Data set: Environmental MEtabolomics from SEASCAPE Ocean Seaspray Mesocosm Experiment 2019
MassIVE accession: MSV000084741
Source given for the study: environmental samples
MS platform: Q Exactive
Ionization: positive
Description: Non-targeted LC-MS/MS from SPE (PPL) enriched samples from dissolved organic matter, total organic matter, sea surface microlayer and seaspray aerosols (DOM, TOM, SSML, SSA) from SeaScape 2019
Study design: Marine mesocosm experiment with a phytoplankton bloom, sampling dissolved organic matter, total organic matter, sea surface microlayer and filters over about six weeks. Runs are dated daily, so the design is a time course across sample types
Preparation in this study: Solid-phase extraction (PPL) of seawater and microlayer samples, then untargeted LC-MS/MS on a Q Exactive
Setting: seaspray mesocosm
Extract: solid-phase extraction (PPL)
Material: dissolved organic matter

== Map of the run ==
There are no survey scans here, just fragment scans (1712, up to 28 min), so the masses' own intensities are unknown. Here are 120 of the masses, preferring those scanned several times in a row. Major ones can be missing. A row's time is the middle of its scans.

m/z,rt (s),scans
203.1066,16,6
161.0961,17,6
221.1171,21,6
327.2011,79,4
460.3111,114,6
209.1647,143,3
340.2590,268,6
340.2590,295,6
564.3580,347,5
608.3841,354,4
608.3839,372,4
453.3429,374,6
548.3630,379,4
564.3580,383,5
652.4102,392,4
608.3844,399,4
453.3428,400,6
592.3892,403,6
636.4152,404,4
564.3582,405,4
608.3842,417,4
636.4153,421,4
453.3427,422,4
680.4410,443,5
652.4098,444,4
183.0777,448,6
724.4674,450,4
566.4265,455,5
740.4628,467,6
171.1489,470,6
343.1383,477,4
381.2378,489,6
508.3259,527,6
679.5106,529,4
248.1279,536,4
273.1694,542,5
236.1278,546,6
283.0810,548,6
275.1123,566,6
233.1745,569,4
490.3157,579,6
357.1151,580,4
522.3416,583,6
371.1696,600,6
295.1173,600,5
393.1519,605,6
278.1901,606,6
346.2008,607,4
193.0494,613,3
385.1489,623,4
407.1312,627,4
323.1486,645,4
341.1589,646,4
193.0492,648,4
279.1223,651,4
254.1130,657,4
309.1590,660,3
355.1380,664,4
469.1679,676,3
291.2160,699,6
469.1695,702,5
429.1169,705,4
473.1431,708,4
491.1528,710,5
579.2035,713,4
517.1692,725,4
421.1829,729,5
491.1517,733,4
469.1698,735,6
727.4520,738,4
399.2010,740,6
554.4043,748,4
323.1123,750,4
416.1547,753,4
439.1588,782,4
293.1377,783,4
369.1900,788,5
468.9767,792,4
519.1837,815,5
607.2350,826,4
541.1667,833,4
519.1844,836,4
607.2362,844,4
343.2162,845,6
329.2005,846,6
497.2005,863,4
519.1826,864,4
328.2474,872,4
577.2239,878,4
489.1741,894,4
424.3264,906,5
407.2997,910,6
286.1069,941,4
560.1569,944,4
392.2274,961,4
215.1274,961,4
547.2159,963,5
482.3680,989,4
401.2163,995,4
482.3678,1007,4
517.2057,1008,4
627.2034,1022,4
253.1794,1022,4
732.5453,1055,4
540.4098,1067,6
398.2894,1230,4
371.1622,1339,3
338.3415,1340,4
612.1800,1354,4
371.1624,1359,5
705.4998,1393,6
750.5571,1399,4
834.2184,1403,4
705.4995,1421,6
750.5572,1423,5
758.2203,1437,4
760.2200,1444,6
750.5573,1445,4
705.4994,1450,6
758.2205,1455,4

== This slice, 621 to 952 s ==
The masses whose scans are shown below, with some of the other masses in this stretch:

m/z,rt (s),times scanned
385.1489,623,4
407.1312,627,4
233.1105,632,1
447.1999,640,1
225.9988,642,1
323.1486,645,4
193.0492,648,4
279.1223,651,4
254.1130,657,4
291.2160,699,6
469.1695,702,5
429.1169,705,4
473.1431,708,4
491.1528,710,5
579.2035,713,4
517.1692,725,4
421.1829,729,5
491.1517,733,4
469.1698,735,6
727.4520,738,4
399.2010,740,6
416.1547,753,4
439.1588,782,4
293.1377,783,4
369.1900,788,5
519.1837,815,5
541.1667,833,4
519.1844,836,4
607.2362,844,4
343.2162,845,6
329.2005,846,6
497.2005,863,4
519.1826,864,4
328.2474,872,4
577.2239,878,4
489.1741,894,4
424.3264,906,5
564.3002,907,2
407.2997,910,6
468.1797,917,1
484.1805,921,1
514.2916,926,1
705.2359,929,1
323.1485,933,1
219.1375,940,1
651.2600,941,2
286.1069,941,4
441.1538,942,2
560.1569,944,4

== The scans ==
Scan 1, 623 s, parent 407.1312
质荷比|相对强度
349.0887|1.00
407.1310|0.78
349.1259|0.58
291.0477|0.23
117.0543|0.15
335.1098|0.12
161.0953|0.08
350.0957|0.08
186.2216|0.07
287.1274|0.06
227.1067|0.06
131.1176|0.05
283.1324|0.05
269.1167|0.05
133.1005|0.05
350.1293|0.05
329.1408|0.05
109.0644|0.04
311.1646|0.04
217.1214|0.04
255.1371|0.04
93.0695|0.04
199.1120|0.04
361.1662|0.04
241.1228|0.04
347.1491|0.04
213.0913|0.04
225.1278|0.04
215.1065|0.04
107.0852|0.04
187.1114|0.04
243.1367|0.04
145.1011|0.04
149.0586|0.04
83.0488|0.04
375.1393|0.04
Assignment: Tentative composition C18H24NaO9+. A better scan would help confirm this.
Annotated peaks:
93.0695 C7H9+
109.0644 C7H9O+
117.0543 C5H9O3+
133.1005 C10H13+
161.0953 C11H13O+
199.1120 C14H15O+
213.0913 C14H13O2+
217.1214 C14H17O2+
227.1067 C15H15O2+
255.1371 C17H19O2+
269.1167 C17H17O3+
287.1274 C17H19O4+
291.0477 C12H12NaO7+
335.1098 C15H20NaO7+ (C3H4O2 lost)
349.0887 C15H18NaO8+ (C3H6O lost)
349.1259 C16H22NaO7+ (C2H2O2 lost)
407.1310 C18H24NaO9+ precursor

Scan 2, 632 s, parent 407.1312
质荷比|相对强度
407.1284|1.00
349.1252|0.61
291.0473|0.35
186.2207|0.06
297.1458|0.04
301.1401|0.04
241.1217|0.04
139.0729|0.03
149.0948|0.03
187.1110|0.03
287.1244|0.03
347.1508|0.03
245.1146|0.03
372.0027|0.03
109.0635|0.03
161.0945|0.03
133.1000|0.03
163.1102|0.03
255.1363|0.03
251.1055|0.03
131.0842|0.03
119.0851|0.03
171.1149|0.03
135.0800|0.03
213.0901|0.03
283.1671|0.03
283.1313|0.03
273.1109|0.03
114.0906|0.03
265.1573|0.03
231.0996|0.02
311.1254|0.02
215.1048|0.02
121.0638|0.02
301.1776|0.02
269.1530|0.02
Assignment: Tentative composition C18H24NaO9+. A better scan would help confirm this.
Annotated peaks:
119.0851 C9H11+
121.0638 C8H9O+
131.0842 C10H11+
133.1000 C10H13+
135.0800 C9H11O+
139.0729 C6H12NaO2+
149.0948 C10H13O+
187.1110 C13H15O+
213.0901 C14H13O2+
231.0996 C12H16NaO3+
241.1217 C16H17O2+
245.1146 C13H18NaO3+
251.1055 C17H15O2+
273.1109 C16H17O4+
287.1244 C15H20NaO4+
291.0473 C12H12NaO7+
301.1401 C16H22NaO4+
311.1254 C17H20NaO4+ (CH4O5 lost)
349.1252 C16H22NaO7+ (C2H2O2 lost)
407.1284 C18H24NaO9+ precursor

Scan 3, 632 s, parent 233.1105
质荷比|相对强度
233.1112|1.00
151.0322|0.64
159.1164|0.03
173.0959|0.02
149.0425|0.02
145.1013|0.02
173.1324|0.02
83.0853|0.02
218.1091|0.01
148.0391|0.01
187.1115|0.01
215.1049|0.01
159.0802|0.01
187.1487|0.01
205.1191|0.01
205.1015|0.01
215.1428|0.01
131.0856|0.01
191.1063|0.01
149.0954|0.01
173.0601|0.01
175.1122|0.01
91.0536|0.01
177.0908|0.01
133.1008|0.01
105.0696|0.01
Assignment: [M+H]+ of C13H16N2S; a weak lead is N-Cyclohexyl-1,3-benzothiazol-2-amine, c1ccc2sc(NC3CCCCC3)nc2c1 or something close to it. A better scan would help confirm this.
Possible structures for C13H16N2S [M+H]+ (probability):
31% N-Cyclohexyl-1,3-benzothiazol-2-amine, c1ccc2sc(NC3CCCCC3)nc2c1
3% 3-cyclohexyl-1H-benzimidazole-2-thione, S=c1[nH]c2ccccc2n1C1CCCCC1
66% not listed
Annotated peaks:
151.0322 C7H7N2S+ (C6H10 lost)
159.1164 C12H15+ (CH2N2S lost)
233.1112 C13H17N2S+ precursor

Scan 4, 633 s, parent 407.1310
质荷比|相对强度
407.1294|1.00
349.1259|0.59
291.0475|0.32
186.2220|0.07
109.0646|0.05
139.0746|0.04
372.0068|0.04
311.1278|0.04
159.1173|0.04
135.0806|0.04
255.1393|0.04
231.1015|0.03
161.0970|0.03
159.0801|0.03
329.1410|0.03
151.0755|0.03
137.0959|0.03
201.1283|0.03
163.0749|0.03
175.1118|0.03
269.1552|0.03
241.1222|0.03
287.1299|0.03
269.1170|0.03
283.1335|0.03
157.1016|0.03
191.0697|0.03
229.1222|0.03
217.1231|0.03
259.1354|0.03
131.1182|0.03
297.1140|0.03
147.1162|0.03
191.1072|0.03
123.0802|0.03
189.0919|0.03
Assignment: Tentative composition C18H24NaO9+. A better scan would help confirm this.
Annotated peaks:
109.0646 C7H9O+
123.0802 C8H11O+
135.0806 C9H11O+
137.0959 C9H13O+
139.0746 C8H11O2+
147.1162 C11H15+
151.0755 C9H11O2+
157.1016 C12H13+
159.0801 C11H11O+
159.1173 C12H15+
163.0749 C10H11O2+
175.1118 C12H15O+
191.0697 C11H11O3+
191.1072 C12H15O2+
229.1222 C15H17O2+
231.1015 C14H15O3+
241.1222 C16H17O2+
269.1170 C17H17O3+
291.0475 C12H12NaO7+
349.1259 C16H22NaO7+ (C2H2O2 lost)
407.1294 C18H24NaO9+ precursor

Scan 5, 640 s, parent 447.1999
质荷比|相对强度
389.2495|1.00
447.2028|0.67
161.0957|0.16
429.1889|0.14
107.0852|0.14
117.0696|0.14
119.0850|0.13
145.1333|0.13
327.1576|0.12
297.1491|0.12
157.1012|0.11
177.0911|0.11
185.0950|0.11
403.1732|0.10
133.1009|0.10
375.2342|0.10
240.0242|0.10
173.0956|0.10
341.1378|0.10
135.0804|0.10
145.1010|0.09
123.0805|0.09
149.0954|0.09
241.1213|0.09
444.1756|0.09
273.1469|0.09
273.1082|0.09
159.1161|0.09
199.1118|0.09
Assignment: Tentative composition C24H31O8+. A better scan would help confirm this.
Annotated peaks:
107.0852 C8H11+
117.0696 C9H9+
119.0850 C9H11+
123.0805 C8H11O+
133.1009 C10H13+
135.0804 C9H11O+
145.1010 C11H13+
149.0954 C10H13O+
157.1012 C12H13+
159.1161 C12H15+
161.0957 C11H13O+
173.0956 C12H13O+
177.0911 C11H13O2+
185.0950 C13H13O+
199.1118 C14H15O+
241.1213 C16H17O2+
273.1469 C17H21O3+
327.1576 C20H23O4+
341.1378 C20H21O5+
403.1732 C22H27O7+ (C2H4O lost)
429.1889 C24H29O7+ (H2O lost)
447.2028 C24H31O8+ precursor

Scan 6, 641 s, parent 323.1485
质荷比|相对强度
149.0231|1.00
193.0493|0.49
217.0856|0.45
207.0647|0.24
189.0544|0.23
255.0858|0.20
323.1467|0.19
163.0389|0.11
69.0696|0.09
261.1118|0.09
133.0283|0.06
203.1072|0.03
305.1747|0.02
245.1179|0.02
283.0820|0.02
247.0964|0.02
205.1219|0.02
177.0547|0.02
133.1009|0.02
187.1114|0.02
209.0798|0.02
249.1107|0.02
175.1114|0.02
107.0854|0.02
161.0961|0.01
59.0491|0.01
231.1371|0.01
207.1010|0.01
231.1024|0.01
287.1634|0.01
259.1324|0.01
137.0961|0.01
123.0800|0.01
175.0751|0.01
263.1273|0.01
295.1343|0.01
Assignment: Ion C17H23O6+, likely [M+H]+ of C17H22O6; structure open.
Annotated peaks:
69.0696 C5H9+
133.0283 C8H5O2+
149.0231 C8H5O3+
163.0389 C9H7O3+
189.0544 C11H9O3+
193.0493 C10H9O4+
207.0647 C11H11O4+
217.0856 C13H13O3+
255.0858 C12H15O6+ (C5H8 lost)
261.1118 C15H17O4+ (C2H6O2 lost)
323.1467 C17H23O6+ precursor

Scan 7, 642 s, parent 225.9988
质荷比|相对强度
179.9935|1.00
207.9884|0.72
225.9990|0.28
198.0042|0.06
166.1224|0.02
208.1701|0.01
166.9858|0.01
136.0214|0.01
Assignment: Likely 2-(1,3-benzothiazol-2-ylsulfanyl)acetic acid, O=C(O)CSc1nc2ccccc2s1 (C9H7NO2S2, [M+H]+). Class: Benzothiazoles.
Possible structures for C9H7NO2S2 [M+H]+ (probability):
79% 2-(1,3-benzothiazol-2-ylsulfanyl)acetic acid, O=C(O)CSc1nc2ccccc2s1
21% not listed
Annotated peaks:
179.9935 C8H6NS2+ (CH2O2 lost)
198.0042 C8H8NOS2+ (CO lost)
207.9884 C9H6NOS2+ (H2O lost)
225.9990 C9H8NO2S2+ precursor

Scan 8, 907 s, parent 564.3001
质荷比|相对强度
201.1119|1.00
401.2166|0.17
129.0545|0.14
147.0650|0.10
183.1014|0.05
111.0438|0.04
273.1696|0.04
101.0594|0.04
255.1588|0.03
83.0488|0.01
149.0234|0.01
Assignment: Ion C26H46NO12+, likely [M+NH4]+ of C26H42O12; structure open. Class: Carboxylic acids and derivatives.
Possible structures for C26H42O12 [M+NH4]+ (probability):
18% O=C(O)CCCCC(=O)OCCCCOC(=O)CCCCC(=O)OCCCCOC(=O)CCCCC(=O)O (in silico)
82% not listed
Annotated peaks:
111.0438 C6H7O2+
129.0545 C6H9O3+
147.0650 C6H11O4+
183.1014 C10H15O3+
201.1119 C10H17O4+
401.2166 C20H33O8+

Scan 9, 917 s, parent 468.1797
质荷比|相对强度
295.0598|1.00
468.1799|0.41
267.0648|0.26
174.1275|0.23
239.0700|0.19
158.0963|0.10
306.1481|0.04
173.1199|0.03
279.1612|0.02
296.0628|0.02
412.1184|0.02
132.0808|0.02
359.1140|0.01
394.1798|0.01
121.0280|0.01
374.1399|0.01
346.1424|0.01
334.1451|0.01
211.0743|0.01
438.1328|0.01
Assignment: Tentative composition C29H26NO5+.
Annotated peaks:
158.0963 C11H12N+
174.1275 C12H16N+
239.0700 C15H11O3+
267.0648 C16H11O4+
295.0598 C17H11O5+
306.1481 C20H20NO2+
468.1799 C29H26NO5+ precursor

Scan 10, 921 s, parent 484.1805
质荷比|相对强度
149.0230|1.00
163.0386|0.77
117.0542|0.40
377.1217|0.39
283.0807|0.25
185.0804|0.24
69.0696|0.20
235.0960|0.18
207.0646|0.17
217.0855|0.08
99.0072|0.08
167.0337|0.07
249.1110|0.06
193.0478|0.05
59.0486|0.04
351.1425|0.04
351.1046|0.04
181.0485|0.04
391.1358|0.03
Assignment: Ion C22H30NO11+, likely [M+NH4]+ of C22H26O11; structure open.
Annotated peaks:
59.0486 C3H7O+
69.0696 C5H9+
99.0072 C4H3O3+
117.0542 C5H9O3+
149.0230 C8H5O3+
163.0386 C9H7O3+
167.0337 C8H7O4+
185.0804 C9H13O4+
207.0646 C11H11O4+
217.0855 C13H13O3+
235.0960 C13H15O4+
249.1110 C14H17O4+
283.0807 C13H15O7+
351.1425 C18H23O7+
377.1217 C19H21O8+

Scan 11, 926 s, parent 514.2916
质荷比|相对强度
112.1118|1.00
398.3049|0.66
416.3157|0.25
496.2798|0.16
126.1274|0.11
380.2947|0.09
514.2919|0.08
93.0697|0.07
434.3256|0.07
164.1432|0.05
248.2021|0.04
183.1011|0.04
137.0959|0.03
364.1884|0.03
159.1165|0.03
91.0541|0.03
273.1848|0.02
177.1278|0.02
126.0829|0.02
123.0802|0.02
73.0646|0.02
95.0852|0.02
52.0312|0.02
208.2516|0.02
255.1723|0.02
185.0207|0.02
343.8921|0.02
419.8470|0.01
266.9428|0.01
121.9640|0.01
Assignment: Tentatively the lipid LPC 18:5 (C26H44NO7P, [M+H]+). A better scan would help confirm this.
Annotated peaks:
93.0697 C7H9+
112.1118 C7H14N+
126.1274 C8H16N+
164.1432 C11H18N+
416.3157 C26H42NO3+ (H3PO4 lost)
434.3256 C26H44NO4+ (HPO3 lost)
496.2798 C26H43NO6P+ (H2O lost)
514.2919 C26H45NO7P+ precursor

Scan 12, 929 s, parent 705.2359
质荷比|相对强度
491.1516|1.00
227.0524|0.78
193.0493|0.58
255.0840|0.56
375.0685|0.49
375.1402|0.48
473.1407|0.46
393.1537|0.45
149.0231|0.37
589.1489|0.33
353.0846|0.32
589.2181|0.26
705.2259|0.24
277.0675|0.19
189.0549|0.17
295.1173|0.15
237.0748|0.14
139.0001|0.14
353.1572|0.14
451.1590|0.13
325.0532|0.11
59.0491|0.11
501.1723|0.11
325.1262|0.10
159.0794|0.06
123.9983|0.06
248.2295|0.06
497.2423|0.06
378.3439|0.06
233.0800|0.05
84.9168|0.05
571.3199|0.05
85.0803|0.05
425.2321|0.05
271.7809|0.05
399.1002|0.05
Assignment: Ion C32H42NaO16+, likely [M+Na]+ of C32H42O16; structure open.
Annotated peaks:
59.0491 C3H7O+
139.0001 C4H4NaO4+
149.0231 C8H5O3+
159.0794 C11H11O+
189.0549 C11H9O3+
193.0493 C10H9O4+
227.0524 C8H12NaO6+
233.0800 C13H13O4+
237.0748 C12H13O5+
255.0840 C10H16NaO6+
277.0675 C12H14NaO6+
295.1173 C15H19O6+
325.0532 C12H14NaO9+
353.1572 C16H26NaO7+
375.0685 C16H16NaO9+
375.1402 C18H24NaO7+
393.1537 C20H25O8+
425.2321 C26H33O5+
451.1590 C22H27O10+
473.1407 C22H26NaO10+
491.1516 C22H28NaO11+
501.1723 C24H30NaO10+

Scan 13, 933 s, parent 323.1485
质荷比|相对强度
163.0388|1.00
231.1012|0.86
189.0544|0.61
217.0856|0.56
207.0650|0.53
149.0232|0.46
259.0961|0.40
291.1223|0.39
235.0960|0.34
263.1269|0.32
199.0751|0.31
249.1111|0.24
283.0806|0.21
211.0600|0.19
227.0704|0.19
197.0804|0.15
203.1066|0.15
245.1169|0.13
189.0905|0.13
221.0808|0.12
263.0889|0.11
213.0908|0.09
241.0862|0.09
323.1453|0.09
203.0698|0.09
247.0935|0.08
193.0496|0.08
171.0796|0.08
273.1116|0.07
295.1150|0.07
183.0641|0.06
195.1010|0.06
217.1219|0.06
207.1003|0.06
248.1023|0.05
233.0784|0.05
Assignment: Ion C17H23O6+, likely [M+H]+ of C17H22O6; structure open.
Annotated peaks:
149.0232 C8H5O3+
163.0388 C9H7O3+
171.0796 C12H11O+
183.0641 C9H11O4+
189.0544 C11H9O3+
189.0905 C12H13O2+
193.0496 C10H9O4+
195.1010 C11H15O3+
197.0804 C10H13O4+
203.0698 C12H11O3+
203.1066 C13H15O2+
207.0650 C11H11O4+
207.1003 C12H15O3+
211.0600 C10H11O5+
213.0908 C14H13O2+
217.0856 C13H13O3+
217.1219 C14H17O2+
221.0808 C12H13O4+
227.0704 C14H11O3+
231.1012 C14H15O3+ (C3H8O3 lost)
235.0960 C13H15O4+ (C4H8O2 lost)
241.0862 C15H13O3+
245.1169 C15H17O3+ (C2H6O3 lost)
249.1111 C14H17O4+ (C3H6O2 lost)
259.0961 C15H15O4+
263.1269 C15H19O4+ (C2H4O2 lost)
273.1116 C16H17O4+
291.1223 C16H19O5+ (CH4O lost)
323.1453 C17H23O6+ precursor

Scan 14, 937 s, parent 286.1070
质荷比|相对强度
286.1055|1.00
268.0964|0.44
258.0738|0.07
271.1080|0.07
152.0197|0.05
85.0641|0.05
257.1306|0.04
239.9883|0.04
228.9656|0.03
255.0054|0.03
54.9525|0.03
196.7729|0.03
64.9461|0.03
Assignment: Ion formula C16H16NO4+; adduct and structure open. A better scan would help confirm this.
Possible structures for C16H15NO4 [M+H]+ (probability):
23% Coumarin 343, O=C(O)c1cc2cc3c4c(c2oc1=O)CCCN4CCC3
77% not listed
Annotated peaks:
85.0641 C5H9O+
268.0964 C16H14NO3+ (H2O lost)
286.1055 C16H16NO4+ precursor

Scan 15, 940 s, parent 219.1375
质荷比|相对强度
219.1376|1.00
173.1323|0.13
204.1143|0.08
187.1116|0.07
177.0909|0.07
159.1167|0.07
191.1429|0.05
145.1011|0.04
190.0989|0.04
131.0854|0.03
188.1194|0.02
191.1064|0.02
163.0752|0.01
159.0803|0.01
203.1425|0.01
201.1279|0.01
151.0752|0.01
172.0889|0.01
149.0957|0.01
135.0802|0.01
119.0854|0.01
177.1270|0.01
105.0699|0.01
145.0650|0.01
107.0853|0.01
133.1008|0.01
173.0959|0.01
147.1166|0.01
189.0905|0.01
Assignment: Ion formula C14H19O2+; adduct and structure open. A better scan would help confirm this.
Annotated peaks:
105.0699 C8H9+
107.0853 C8H11+
119.0854 C9H11+
131.0854 C10H11+ (C4H8O2 lost)
133.1008 C10H13+ (C4H6O2 lost)
135.0802 C9H11O+ (C5H8O lost)
145.0650 C10H9O+ (C4H10O lost)
145.1011 C11H13+ (C3H6O2 lost)
147.1166 C11H15+ (C3H4O2 lost)
149.0957 C10H13O+ (C4H6O lost)
151.0752 C9H11O2+ (C5H8 lost)
159.0803 C11H11O+ (C3H8O lost)
159.1167 C12H15+ (C2H4O2 lost)
163.0752 C10H11O2+ (C4H8 lost)
173.0959 C12H13O+ (C2H6O lost)
173.1323 C13H17+ (CH2O2 lost)
177.0909 C11H13O2+ (C3H6 lost)
177.1270 C12H17O+ (C2H2O lost)
187.1116 C13H15O+ (CH4O lost)
188.1194 C13H16O+•
190.0989 C12H14O2+•
191.1064 C12H15O2+ (C2H4 lost)
191.1429 C13H19O+ (CO lost)
201.1279 C14H17O+ (H2O lost)
204.1143 C13H16O2+•
219.1376 C14H19O2+ precursor

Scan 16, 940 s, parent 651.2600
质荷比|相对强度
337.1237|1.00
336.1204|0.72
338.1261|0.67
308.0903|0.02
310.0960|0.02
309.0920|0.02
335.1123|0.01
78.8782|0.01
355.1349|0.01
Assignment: Ranked ion formulas (unconfirmed): C27H43N2O16+, score 0.24.

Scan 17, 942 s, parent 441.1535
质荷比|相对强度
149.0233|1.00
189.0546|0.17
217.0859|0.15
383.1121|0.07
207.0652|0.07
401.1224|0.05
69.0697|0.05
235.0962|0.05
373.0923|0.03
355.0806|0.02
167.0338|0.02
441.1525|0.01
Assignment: [M+H]+ of C24H24O8; a weak lead is pharacine, O=C1OCCCCOC(=O)c2ccc(cc2)C(=O)OCCCCOC(=O)c2ccc1cc2 or something close to it.
Annotated peaks:
69.0697 C5H9+
149.0233 C8H5O3+
189.0546 C11H9O3+
207.0652 C11H11O4+
217.0859 C13H13O3+
235.0962 C13H15O4+
383.1121 C21H19O7+ (C3H6O lost)
401.1224 C21H21O8+ (C3H4 lost)
441.1525 C24H25O8+ precursor

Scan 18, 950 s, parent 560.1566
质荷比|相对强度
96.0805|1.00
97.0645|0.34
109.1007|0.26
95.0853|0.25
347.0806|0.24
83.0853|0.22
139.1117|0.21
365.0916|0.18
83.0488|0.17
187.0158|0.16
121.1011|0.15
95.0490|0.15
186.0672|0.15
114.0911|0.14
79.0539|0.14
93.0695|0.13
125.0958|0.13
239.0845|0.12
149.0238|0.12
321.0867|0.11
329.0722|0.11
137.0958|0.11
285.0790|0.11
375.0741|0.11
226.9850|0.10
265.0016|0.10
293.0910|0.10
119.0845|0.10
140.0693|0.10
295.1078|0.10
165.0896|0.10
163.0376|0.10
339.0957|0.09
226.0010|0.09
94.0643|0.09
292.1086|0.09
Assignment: Small ions: 139.1117 C9H15O+, 137.0958 C9H13O+, 125.0958 C8H13O+, 121.1011 C9H13+, 114.0911 C6H12NO+, 109.1007 C8H13+, 97.0645 C6H9O+, 96.0805 C6H10N+, 95.0853 C7H11+, 95.0490 C6H7O+, 93.0695 C7H9+, 83.0853 C6H11+, 83.0488 C5H7O+, 79.0539 C6H7+.

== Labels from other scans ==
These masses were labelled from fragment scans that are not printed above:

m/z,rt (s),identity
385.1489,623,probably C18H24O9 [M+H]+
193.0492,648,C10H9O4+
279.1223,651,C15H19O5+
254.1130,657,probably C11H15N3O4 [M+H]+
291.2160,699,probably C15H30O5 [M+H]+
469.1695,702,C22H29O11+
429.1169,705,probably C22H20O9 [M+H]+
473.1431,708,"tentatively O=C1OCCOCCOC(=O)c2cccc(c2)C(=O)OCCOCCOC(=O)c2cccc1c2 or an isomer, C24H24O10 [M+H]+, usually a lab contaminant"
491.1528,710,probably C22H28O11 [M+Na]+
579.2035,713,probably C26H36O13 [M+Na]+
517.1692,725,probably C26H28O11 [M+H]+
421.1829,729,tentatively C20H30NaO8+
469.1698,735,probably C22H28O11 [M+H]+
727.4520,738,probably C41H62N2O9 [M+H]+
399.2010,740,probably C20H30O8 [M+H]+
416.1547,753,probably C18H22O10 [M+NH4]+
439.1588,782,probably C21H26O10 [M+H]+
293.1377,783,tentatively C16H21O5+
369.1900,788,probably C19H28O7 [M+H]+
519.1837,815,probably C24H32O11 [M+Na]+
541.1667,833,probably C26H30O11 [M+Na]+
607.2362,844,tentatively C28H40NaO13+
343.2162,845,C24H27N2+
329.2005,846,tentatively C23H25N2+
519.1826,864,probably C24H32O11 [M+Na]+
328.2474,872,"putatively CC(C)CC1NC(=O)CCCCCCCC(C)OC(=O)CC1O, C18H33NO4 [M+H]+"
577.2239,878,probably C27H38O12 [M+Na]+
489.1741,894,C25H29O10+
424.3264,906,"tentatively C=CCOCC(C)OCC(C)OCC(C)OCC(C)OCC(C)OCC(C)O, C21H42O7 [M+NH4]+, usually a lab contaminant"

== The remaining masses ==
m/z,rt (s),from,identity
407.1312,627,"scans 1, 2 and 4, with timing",probably [M+Na]+ of the molecule that gives 385.1489 (C18H24O9)
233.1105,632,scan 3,"tentatively N-Cyclohexyl-1,3-benzothiazol-2-amine or an isomer, C13H16N2S [M+H]+, usually a lab contaminant"
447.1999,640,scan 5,tentatively C24H31O8+
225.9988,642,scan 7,"likely 2-(1,3-benzothiazol-2-ylsulfanyl)acetic acid, C9H7NO2S2 [M+H]+, usually a lab contaminant"
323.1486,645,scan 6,probably C17H22O6 [M+H]+
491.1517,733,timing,probably [M+Na]+ of the molecule that gives 469.1698 (C22H28O11)
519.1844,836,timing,probably [M+H]+ of the molecule that gives 541.1667 (C26H30O11)
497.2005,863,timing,probably [M+H]+ of the molecule that gives 519.1826 (C24H32O11)
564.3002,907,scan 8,probably C26H42O12 [M+NH4]+
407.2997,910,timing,"probably [M+H]+ of the molecule that gives 424.3264 (tentatively C=CCOCC(C)OCC(C)OCC(C)OCC(C)OCC(C)OCC(C)O), usually a lab contaminant"
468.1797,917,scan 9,tentatively C29H26NO5+
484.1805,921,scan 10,probably C22H26O11 [M+NH4]+
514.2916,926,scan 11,"tentatively LPC 18:5, C26H44NO7P [M+H]+"
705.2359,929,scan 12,probably C32H42O16 [M+Na]+
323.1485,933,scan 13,probably C17H22O6 [M+H]+
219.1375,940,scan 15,probably C14H19O2+
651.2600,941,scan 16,no label
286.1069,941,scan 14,probably C16H16NO4+
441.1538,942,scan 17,"tentatively pharacine or an isomer, C24H24O8 [M+H]+, usually a lab contaminant"
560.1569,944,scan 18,no label

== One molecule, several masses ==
- At 623 s, 2 masses probably come from one molecule, C18H24O9: 385.1489 [M+H]+ and 407.1312 [M+Na]+.
- At 735 s, 2 masses probably come from one molecule, C22H28O11: 469.1698 [M+H]+ and 491.1517 [M+Na]+.
- At 833 s, 2 masses probably come from one molecule, C26H30O11: 541.1667 [M+Na]+ and 519.1844 [M+H]+.
- At 864 s, 2 masses probably come from one molecule, C24H32O11: 519.1826 [M+Na]+ and 497.2005 [M+H]+.
- At 906 s, 2 masses probably come from one molecule, tentatively C=CCOCC(C)OCC(C)OCC(C)OCC(C)OCC(C)OCC(C)O (C21H42O7), usually a lab contaminant: 424.3264 [M+NH4]+ and 407.2997 [M+H]+.